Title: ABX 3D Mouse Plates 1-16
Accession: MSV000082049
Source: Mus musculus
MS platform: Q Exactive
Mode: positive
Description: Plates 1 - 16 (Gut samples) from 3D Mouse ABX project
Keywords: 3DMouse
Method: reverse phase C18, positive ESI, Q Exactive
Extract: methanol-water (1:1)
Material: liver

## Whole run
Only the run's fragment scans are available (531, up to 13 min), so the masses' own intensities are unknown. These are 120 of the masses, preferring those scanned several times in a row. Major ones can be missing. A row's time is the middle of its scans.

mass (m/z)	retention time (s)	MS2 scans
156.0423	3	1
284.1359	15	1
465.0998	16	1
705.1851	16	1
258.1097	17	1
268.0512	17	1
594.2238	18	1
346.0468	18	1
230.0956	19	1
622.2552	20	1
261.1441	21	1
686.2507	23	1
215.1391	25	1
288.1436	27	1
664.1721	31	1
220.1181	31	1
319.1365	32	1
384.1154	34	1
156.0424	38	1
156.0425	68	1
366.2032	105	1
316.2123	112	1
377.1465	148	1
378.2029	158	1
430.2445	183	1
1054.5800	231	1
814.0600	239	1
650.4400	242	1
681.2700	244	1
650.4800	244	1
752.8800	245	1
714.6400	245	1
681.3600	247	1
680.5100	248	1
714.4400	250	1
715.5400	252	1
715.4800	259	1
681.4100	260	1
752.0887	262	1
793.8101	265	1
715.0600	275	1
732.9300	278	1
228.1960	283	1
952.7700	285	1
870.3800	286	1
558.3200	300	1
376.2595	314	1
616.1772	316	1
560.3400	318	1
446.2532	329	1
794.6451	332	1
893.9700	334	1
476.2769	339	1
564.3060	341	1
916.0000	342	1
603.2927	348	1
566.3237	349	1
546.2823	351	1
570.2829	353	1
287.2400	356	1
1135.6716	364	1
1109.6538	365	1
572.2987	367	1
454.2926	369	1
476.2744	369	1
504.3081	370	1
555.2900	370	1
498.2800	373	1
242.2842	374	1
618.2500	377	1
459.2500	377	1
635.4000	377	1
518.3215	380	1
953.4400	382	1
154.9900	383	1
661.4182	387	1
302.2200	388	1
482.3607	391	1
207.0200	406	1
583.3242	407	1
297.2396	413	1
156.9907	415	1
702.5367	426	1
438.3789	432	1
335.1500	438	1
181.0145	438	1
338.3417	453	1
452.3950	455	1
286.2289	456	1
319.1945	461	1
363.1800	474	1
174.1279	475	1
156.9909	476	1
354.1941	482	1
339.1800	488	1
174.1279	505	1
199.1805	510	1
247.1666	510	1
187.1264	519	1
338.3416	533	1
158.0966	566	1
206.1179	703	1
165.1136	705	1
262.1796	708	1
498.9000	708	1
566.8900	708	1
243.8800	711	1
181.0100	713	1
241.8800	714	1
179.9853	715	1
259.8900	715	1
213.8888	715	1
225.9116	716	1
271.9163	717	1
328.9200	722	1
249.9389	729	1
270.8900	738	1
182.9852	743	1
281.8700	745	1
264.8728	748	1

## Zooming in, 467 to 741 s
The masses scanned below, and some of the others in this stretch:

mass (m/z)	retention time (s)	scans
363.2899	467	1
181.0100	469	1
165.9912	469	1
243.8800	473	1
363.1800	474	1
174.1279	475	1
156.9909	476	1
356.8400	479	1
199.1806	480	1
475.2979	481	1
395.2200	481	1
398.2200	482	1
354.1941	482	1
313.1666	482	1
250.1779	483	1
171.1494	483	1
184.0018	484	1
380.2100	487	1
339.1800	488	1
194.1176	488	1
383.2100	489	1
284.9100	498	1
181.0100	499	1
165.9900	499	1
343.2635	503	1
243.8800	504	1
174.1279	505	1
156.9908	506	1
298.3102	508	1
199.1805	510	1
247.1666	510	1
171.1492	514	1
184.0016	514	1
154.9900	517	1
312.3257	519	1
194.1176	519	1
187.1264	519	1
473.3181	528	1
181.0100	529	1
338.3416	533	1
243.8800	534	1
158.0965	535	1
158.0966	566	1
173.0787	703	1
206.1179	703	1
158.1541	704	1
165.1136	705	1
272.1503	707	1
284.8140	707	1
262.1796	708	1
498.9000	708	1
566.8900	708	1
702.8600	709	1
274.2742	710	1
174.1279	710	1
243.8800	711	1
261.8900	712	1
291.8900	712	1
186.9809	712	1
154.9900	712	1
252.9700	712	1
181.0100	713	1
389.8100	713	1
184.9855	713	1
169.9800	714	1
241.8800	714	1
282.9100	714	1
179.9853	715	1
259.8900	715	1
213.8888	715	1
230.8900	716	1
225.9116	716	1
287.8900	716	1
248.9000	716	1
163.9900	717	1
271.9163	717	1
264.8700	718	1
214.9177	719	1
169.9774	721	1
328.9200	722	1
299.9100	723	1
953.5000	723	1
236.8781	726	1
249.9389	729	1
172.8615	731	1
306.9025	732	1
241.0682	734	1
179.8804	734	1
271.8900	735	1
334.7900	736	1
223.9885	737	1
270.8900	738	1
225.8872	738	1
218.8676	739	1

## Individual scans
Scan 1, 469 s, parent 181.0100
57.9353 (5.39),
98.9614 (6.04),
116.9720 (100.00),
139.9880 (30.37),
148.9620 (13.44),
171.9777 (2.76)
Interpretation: Reads as inorganic or metal-containing ion. Confidence 0.80.

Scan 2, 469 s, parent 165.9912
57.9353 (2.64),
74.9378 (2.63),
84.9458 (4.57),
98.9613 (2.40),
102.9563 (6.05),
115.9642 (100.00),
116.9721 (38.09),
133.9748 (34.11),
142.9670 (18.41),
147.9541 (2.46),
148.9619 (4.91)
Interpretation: Reads as inorganic or metal-containing ion. Confidence 0.80.

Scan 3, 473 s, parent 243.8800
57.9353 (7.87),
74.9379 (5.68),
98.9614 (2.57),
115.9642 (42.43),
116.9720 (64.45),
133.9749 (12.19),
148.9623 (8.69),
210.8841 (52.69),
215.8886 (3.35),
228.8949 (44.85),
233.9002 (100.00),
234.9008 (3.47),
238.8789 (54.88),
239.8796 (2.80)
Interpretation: Reads as inorganic or metal-containing ion. Confidence 0.80.

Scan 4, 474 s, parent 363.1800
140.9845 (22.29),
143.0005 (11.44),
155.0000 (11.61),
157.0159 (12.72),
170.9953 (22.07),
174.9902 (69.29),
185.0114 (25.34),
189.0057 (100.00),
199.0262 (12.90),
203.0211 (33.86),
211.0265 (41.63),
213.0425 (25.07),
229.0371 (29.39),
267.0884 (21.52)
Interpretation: Reads as metal adduct ion. Confidence 0.86.

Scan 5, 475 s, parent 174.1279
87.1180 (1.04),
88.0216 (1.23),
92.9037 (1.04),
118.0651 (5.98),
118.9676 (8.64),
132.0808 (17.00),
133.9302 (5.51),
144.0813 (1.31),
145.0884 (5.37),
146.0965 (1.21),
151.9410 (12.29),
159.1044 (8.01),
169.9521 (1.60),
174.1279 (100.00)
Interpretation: [M+H]+ of C12H15N, probably 2,2,4-Trimethyl-1,2-dihydroquinoline, CC1=CC(C)(C)Nc2ccccc21. Confidence 0.79.
Peak assignments: m/z 174.1279 precursor; m/z 159.1044 C11H13N+•; m/z 146.0965 C10H12N+; m/z 145.0884 C10H11N+•; m/z 144.0813 C10H10N+; m/z 132.0808 C9H10N+; m/z 118.0651 C8H8N+
Chance of each structure for C12H15N [M+H]+: 2,2,4-Trimethyl-1,2-dihydroquinoline, CC1=CC(C)(C)Nc2ccccc21: 79%; something else: 21%

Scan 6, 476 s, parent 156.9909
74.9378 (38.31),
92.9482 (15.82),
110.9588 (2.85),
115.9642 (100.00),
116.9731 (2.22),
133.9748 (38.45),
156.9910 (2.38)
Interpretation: Reads as inorganic or metal-containing ion. Confidence 0.80.

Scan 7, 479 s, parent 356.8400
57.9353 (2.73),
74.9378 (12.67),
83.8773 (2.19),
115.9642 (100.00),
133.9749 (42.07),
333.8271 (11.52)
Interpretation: Reads as inorganic or metal-containing ion. Confidence 0.80.

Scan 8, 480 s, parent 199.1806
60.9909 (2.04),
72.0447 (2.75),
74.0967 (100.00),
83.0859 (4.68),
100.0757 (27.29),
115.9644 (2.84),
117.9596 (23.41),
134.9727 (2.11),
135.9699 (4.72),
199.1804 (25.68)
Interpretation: Likely formula C11H22N2O ([M+H]+, ion C11H23N2O+). Confidence 0.75.
Peak assignments: m/z 199.1804 precursor; m/z 100.0757 C5H10NO+; m/z 83.0859 C6H11+; m/z 74.0967 C4H12N+
Chance of each structure for C11H22N2O [M+H]+: 3-cyclohexyl-1,1-diethylurea, CCN(CC)C(=O)NC1CCCCC1: 49%; something else: 51%

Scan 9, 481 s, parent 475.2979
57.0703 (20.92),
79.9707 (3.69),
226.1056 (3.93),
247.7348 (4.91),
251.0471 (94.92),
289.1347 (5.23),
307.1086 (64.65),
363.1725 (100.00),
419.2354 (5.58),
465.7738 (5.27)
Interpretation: [M+H]+ of C28H43O4P; best candidate, uncertain: bis(2,4-ditert-butylphenyl) hydrogen phosphate, CC(C)(C)c1ccc(OP(=O)(O)Oc2ccc(C(C)(C)C)cc2C(C)(C)C)c(C(C)(C)C)c1. Confidence 0.58. Likely class: Organic phosphoric acids and derivatives.
Peak assignments: m/z 419.2354 C24H36O4P+; m/z 363.1725 C20H28O4P+; m/z 307.1086 C16H20O4P+; m/z 251.0471 C12H12O4P+; m/z 57.0703 C4H9+
Chance of each structure for C28H43O4P [M+H]+: bis(2,4-ditert-butylphenyl) hydrogen phosphate, CC(C)(C)c1ccc(OP(=O)(O)Oc2ccc(C(C)(C)C)cc2C(C)(C)C)c(C(C)(C)C)c1: 58%; something else: 42%

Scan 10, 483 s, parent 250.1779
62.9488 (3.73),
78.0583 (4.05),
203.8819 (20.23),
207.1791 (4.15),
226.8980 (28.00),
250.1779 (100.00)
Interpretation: Composition C13H25NNaO2+; not identified further. This ion alone may not settle the call.

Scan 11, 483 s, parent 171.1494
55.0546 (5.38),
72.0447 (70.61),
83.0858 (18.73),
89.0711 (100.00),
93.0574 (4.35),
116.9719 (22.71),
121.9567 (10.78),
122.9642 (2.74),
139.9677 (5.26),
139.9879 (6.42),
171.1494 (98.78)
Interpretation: [M+H]+ of C9H18N2O; best candidate, uncertain: 3-Cyclohexyl-1,1-dimethylurea, CN(C)C(=O)NC1CCCCC1. Confidence 0.57.
Peak assignments: m/z 171.1494 precursor; m/z 89.0711 C3H9N2O+; m/z 83.0858 C6H11+; m/z 72.0447 C3H6NO+; m/z 55.0546 C4H7+
Chance of each structure for C9H18N2O [M+H]+: 3-Cyclohexyl-1,1-dimethylurea, CN(C)C(=O)NC1CCCCC1: 57%; something else: 43%

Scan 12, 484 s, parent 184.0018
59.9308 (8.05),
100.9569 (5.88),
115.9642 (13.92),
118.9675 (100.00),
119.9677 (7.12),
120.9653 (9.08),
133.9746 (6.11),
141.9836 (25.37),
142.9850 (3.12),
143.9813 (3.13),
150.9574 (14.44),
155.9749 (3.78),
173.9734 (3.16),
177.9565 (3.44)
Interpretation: Reads as inorganic or metal-containing ion. Confidence 0.80.

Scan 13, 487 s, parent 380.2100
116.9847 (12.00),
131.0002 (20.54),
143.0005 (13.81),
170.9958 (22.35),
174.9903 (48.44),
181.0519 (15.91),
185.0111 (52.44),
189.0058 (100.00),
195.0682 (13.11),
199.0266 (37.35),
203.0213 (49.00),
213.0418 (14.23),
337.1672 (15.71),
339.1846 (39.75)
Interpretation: Reads as metal adduct ion. Confidence 0.87.

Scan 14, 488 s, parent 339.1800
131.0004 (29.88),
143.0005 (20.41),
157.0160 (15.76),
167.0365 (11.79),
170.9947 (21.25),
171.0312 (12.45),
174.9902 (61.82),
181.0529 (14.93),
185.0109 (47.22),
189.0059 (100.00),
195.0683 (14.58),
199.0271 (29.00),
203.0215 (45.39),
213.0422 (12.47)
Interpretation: Reads as metal adduct ion. Confidence 0.66.

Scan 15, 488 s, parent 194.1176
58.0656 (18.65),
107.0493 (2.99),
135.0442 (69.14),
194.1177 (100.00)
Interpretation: [M]+ of C11H16NO2; best candidate, uncertain: (4-carboxyphenyl)methyl-trimethylazanium, C[N+](C)(C)Cc1ccc(C(=O)O)cc1. Confidence 0.58.
Peak assignments: m/z 194.1177 precursor; m/z 135.0442 C8H7O2+; m/z 107.0493 C7H7O+; m/z 58.0656 C3H8N+
Chance of each structure for C11H16NO2 [M]+: (4-carboxyphenyl)methyl-trimethylazanium, C[N+](C)(C)Cc1ccc(C(=O)O)cc1: 58%; (3-carboxyphenyl)methyl-trimethylazanium, C[N+](C)(C)Cc1cccc(C(=O)O)c1: 6%; something else: 36%

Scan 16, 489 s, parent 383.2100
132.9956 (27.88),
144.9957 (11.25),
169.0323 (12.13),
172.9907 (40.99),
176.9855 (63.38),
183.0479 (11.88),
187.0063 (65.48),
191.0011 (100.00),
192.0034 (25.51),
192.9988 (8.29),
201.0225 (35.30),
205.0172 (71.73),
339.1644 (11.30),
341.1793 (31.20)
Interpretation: Ranked ion formulas (unconfirmed): C17H35O7S+ 0.74. Top candidate: [M+H]+ of C17H34O7S. Assuming C17H35O7S+: fragment formulas: 205.0172 C7H9O5S+, 201.0225 C8H9O4S+, 191.0011 C6H7O5S+, 187.0063 C7H7O4S+, 183.0479 C9H11O2S+, 176.9855 C5H5O5S+, 172.9907 C6H5O4S+, 169.0323 C8H9O2S+, 144.9957 C5H5O3S+, 132.9956 C4H5O3S+. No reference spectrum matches.

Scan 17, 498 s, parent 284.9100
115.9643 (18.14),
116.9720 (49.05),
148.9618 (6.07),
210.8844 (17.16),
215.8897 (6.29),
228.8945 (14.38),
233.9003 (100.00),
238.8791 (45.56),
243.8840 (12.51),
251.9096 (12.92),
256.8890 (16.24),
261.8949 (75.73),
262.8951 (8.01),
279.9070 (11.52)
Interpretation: Reads as inorganic or metal-containing ion. Confidence 0.80.

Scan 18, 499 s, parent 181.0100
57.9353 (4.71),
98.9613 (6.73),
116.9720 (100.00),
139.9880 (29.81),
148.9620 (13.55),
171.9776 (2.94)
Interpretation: Reads as inorganic or metal-containing ion. Confidence 0.80.

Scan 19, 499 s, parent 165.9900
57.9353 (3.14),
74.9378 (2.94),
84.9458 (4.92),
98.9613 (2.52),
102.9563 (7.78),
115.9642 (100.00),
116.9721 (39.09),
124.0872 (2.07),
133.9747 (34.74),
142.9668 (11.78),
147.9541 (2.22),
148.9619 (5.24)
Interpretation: Reads as inorganic or metal-containing ion. Confidence 0.80.

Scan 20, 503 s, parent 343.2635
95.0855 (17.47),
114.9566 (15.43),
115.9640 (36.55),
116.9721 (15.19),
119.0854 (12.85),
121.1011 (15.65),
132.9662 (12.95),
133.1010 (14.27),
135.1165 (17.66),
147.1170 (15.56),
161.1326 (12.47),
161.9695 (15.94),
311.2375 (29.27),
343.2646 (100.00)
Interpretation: Composition C23H35O2+; not identified further. This scan alone may not settle the call. Confidence 0.96.
Peak assignments: m/z 343.2646 precursor; m/z 311.2375 C22H31O+; m/z 161.1326 C12H17+; m/z 147.1170 C11H15+; m/z 135.1165 C10H15+; m/z 133.1010 C10H13+; m/z 121.1011 C9H13+; m/z 119.0854 C9H11+; m/z 95.0855 C7H11+

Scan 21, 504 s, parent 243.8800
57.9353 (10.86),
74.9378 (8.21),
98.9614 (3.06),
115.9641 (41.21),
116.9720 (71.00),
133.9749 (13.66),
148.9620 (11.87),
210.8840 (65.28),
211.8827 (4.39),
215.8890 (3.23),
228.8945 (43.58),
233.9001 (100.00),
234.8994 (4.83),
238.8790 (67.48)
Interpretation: Reads as inorganic or metal-containing ion. Confidence 0.80.

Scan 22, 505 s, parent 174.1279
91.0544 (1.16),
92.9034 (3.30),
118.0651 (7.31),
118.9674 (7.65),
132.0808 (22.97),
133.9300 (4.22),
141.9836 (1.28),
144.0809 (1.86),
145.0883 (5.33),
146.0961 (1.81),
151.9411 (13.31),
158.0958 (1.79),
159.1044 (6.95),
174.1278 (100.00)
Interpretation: [M+H]+ of C12H15N, probably 2,2,4-Trimethyl-1,2-dihydroquinoline, CC1=CC(C)(C)Nc2ccccc21. Confidence 0.79.
Peak assignments: m/z 174.1278 precursor; m/z 159.1044 C11H13N+•; m/z 158.0958 C11H12N+; m/z 146.0961 C10H12N+; m/z 145.0883 C10H11N+•; m/z 144.0809 C10H10N+; m/z 132.0808 C9H10N+; m/z 118.0651 C8H8N+; m/z 91.0544 C7H7+
Chance of each structure for C12H15N [M+H]+: 2,2,4-Trimethyl-1,2-dihydroquinoline, CC1=CC(C)(C)Nc2ccccc21: 79%; something else: 21%

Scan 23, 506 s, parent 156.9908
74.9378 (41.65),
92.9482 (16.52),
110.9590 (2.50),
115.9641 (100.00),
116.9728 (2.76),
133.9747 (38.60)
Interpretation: Reads as inorganic or metal-containing ion. Confidence 0.80.

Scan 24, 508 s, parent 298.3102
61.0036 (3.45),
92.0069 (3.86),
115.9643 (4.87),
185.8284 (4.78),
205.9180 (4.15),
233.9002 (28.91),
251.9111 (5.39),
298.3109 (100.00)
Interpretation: Reads as inorganic or metal-containing ion. Confidence 0.80.

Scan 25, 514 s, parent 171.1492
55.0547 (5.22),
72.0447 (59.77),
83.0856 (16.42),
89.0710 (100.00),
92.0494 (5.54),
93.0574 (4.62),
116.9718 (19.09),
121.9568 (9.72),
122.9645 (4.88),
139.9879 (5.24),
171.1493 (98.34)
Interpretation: [M+H]+ of C9H18N2O; best candidate, uncertain: 3-Cyclohexyl-1,1-dimethylurea, CN(C)C(=O)NC1CCCCC1. Confidence 0.57.
Peak assignments: m/z 171.1493 precursor; m/z 92.0494 C6H6N+; m/z 89.0710 C3H9N2O+; m/z 83.0856 C6H11+; m/z 72.0447 C3H6NO+; m/z 55.0547 C4H7+
Chance of each structure for C9H18N2O [M+H]+: 3-Cyclohexyl-1,1-dimethylurea, CN(C)C(=O)NC1CCCCC1: 57%; something else: 43%

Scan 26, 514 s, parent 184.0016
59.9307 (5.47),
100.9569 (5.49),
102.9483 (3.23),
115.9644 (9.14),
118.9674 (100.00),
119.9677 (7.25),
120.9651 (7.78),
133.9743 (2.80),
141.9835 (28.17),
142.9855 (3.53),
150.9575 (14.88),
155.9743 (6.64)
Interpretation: Reads as inorganic or metal-containing ion. Confidence 0.80.

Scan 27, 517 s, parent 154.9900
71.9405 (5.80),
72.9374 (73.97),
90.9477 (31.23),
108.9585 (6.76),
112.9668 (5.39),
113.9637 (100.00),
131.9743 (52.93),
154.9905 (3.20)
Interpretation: Reads as inorganic or metal-containing ion. Confidence 0.80.

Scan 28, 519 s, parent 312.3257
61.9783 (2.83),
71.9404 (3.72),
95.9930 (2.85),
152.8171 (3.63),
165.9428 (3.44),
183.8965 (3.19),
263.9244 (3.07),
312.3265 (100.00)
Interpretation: Tentative composition C20H42NO+. This scan alone may not settle the call.

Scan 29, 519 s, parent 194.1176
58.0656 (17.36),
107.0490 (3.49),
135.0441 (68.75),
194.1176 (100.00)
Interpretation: [M]+ of C11H16NO2; best candidate, uncertain: (4-carboxyphenyl)methyl-trimethylazanium, C[N+](C)(C)Cc1ccc(C(=O)O)cc1. Confidence 0.58.
Peak assignments: m/z 194.1176 precursor; m/z 135.0441 C8H7O2+; m/z 107.0490 C7H7O+; m/z 58.0656 C3H8N+
Chance of each structure for C11H16NO2 [M]+: (4-carboxyphenyl)methyl-trimethylazanium, C[N+](C)(C)Cc1ccc(C(=O)O)cc1: 58%; (3-carboxyphenyl)methyl-trimethylazanium, C[N+](C)(C)Cc1cccc(C(=O)O)c1: 6%; something else: 36%

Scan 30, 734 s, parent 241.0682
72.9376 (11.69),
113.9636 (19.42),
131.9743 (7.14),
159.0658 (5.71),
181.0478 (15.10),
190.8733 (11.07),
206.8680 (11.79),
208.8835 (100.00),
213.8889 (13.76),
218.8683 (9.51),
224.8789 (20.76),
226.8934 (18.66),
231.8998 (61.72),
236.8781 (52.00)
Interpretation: Composition C9H14NaO6+; not identified further. Much of the strong signal is not assigned to this ion.

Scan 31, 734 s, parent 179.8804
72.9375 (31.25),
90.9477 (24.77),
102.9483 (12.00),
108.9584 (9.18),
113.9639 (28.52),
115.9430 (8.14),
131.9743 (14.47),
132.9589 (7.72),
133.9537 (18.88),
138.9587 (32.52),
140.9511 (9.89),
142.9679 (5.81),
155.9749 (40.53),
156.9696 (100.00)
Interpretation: Reads as inorganic or metal-containing ion. Confidence 0.80.

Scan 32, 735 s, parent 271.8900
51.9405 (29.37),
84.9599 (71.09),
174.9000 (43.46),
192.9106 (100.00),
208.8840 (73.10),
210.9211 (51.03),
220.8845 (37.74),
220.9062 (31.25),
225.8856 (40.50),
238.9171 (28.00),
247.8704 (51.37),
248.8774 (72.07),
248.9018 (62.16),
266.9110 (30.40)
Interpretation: Reads as inorganic or metal-containing ion. Confidence 0.80.

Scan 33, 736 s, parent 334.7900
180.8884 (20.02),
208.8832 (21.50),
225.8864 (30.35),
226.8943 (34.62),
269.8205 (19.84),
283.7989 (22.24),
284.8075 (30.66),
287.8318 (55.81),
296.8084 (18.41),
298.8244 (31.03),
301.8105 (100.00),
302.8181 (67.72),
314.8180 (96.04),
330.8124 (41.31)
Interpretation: Reads as inorganic or metal-containing ion. Confidence 0.80.

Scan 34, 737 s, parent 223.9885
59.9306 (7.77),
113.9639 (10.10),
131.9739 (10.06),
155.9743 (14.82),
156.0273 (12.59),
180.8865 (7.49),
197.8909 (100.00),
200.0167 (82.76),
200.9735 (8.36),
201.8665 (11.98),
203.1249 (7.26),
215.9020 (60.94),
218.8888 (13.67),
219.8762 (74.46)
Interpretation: Reads as inorganic or metal-containing ion. Confidence 0.80.

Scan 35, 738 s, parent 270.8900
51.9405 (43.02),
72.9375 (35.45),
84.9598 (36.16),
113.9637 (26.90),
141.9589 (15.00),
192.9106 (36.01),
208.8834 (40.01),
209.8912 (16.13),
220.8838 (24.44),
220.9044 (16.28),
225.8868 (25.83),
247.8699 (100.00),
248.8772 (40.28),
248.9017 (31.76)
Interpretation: Reads as inorganic or metal-containing ion. Confidence 0.80.

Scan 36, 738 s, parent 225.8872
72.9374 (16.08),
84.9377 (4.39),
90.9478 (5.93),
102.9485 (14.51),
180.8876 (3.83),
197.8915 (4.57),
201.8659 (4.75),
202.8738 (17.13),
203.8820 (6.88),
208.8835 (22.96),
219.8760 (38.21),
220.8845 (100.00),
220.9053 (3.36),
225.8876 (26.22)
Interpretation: Reads as inorganic or metal-containing ion. Confidence 0.80.

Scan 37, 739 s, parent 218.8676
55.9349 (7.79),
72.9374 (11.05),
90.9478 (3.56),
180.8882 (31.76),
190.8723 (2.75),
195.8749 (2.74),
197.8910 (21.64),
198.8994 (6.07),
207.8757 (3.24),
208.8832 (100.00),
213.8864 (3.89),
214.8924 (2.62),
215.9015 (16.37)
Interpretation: Reads as inorganic or metal-containing ion. Confidence 0.80.

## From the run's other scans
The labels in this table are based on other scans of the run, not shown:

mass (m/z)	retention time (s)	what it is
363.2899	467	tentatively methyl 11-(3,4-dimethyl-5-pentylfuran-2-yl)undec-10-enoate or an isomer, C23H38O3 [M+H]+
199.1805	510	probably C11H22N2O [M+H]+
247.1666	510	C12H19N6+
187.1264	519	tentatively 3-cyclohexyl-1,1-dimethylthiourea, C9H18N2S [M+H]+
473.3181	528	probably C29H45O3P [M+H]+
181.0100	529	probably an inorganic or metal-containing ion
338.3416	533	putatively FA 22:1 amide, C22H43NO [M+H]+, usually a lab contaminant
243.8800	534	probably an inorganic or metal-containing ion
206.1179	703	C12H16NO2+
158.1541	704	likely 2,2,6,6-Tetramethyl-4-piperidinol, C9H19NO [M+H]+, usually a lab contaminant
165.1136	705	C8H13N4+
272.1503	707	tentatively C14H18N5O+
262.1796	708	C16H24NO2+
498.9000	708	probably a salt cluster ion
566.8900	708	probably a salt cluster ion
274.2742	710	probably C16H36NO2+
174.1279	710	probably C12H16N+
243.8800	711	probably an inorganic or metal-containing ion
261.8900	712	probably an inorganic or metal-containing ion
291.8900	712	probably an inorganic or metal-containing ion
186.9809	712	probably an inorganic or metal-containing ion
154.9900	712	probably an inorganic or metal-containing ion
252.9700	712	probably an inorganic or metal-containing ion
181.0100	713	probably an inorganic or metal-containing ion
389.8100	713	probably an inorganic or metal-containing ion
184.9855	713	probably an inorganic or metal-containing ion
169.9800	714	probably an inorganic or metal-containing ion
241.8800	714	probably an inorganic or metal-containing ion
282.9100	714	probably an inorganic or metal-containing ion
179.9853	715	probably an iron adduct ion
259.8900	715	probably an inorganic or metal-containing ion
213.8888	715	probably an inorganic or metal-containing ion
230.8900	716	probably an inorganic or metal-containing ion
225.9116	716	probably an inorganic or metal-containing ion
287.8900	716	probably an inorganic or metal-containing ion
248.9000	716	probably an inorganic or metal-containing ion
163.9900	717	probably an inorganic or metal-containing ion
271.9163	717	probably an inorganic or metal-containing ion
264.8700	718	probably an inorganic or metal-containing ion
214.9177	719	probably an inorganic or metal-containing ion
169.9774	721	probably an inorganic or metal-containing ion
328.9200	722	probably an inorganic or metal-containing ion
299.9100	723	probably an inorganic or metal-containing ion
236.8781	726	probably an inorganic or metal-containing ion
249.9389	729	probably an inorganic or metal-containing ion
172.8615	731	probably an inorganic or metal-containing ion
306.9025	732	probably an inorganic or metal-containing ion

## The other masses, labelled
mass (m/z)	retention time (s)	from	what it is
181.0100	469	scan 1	probably an inorganic or metal-containing ion
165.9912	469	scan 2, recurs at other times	probably an inorganic or metal-containing ion (perhaps background, or a peak's tail)
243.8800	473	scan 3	probably an inorganic or metal-containing ion
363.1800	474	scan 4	probably a metal adduct ion
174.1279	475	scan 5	likely 2,2,4-Trimethyl-1,2-dihydroquinoline, C12H15N [M+H]+, usually a lab contaminant
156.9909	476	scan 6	probably an inorganic or metal-containing ion
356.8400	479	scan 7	probably an inorganic or metal-containing ion
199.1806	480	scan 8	probably C11H22N2O [M+H]+
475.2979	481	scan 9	tentatively bis(2,4-ditert-butylphenyl) hydrogen phosphate, C28H43O4P [M+H]+, usually a lab contaminant
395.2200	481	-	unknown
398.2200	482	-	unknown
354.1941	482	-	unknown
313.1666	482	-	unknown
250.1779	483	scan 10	probably C13H25NNaO2+
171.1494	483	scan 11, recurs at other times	tentatively 3-Cyclohexyl-1,1-dimethylurea, C9H18N2O [M+H]+ (perhaps background, or a peak's tail)
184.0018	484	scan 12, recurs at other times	probably an inorganic or metal-containing ion (perhaps background, or a peak's tail)
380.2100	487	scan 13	probably a metal adduct ion
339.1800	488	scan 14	probably a metal adduct ion
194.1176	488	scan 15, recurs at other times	tentatively (4-carboxyphenyl)methyl-trimethylazanium, C11H16NO2 [M]+, usually a lab contaminant (perhaps background, or a peak's tail)
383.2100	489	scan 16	unknown
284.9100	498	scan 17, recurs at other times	probably an inorganic or metal-containing ion (perhaps background, or a peak's tail)
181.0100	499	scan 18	probably an inorganic or metal-containing ion
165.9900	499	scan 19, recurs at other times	probably an inorganic or metal-containing ion (perhaps background, or a peak's tail)
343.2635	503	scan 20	probably C23H35O2+
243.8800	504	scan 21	probably an inorganic or metal-containing ion
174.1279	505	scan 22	likely 2,2,4-Trimethyl-1,2-dihydroquinoline, C12H15N [M+H]+, usually a lab contaminant
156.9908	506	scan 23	probably an inorganic or metal-containing ion
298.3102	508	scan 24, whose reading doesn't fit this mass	unknown
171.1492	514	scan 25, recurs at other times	tentatively 3-Cyclohexyl-1,1-dimethylurea, C9H18N2O [M+H]+ (perhaps background, or a peak's tail)
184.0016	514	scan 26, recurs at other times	probably an inorganic or metal-containing ion (perhaps background, or a peak's tail)
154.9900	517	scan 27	probably an inorganic or metal-containing ion
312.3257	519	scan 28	tentatively C20H42NO+
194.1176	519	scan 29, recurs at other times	tentatively (4-carboxyphenyl)methyl-trimethylazanium, C11H16NO2 [M]+, usually a lab contaminant (perhaps background, or a peak's tail)
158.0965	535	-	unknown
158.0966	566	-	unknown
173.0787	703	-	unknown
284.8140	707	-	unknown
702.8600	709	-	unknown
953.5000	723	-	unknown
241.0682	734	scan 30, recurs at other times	probably C9H14NaO6+ (the spectrum may be mixed) (perhaps background, or a peak's tail)
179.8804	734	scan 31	probably an inorganic or metal-containing ion
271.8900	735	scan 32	probably an inorganic or metal-containing ion
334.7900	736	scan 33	probably an inorganic or metal-containing ion
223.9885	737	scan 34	probably an inorganic or metal-containing ion
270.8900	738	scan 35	probably an inorganic or metal-containing ion
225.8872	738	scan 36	probably an inorganic or metal-containing ion
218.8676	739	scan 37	probably an inorganic or metal-containing ion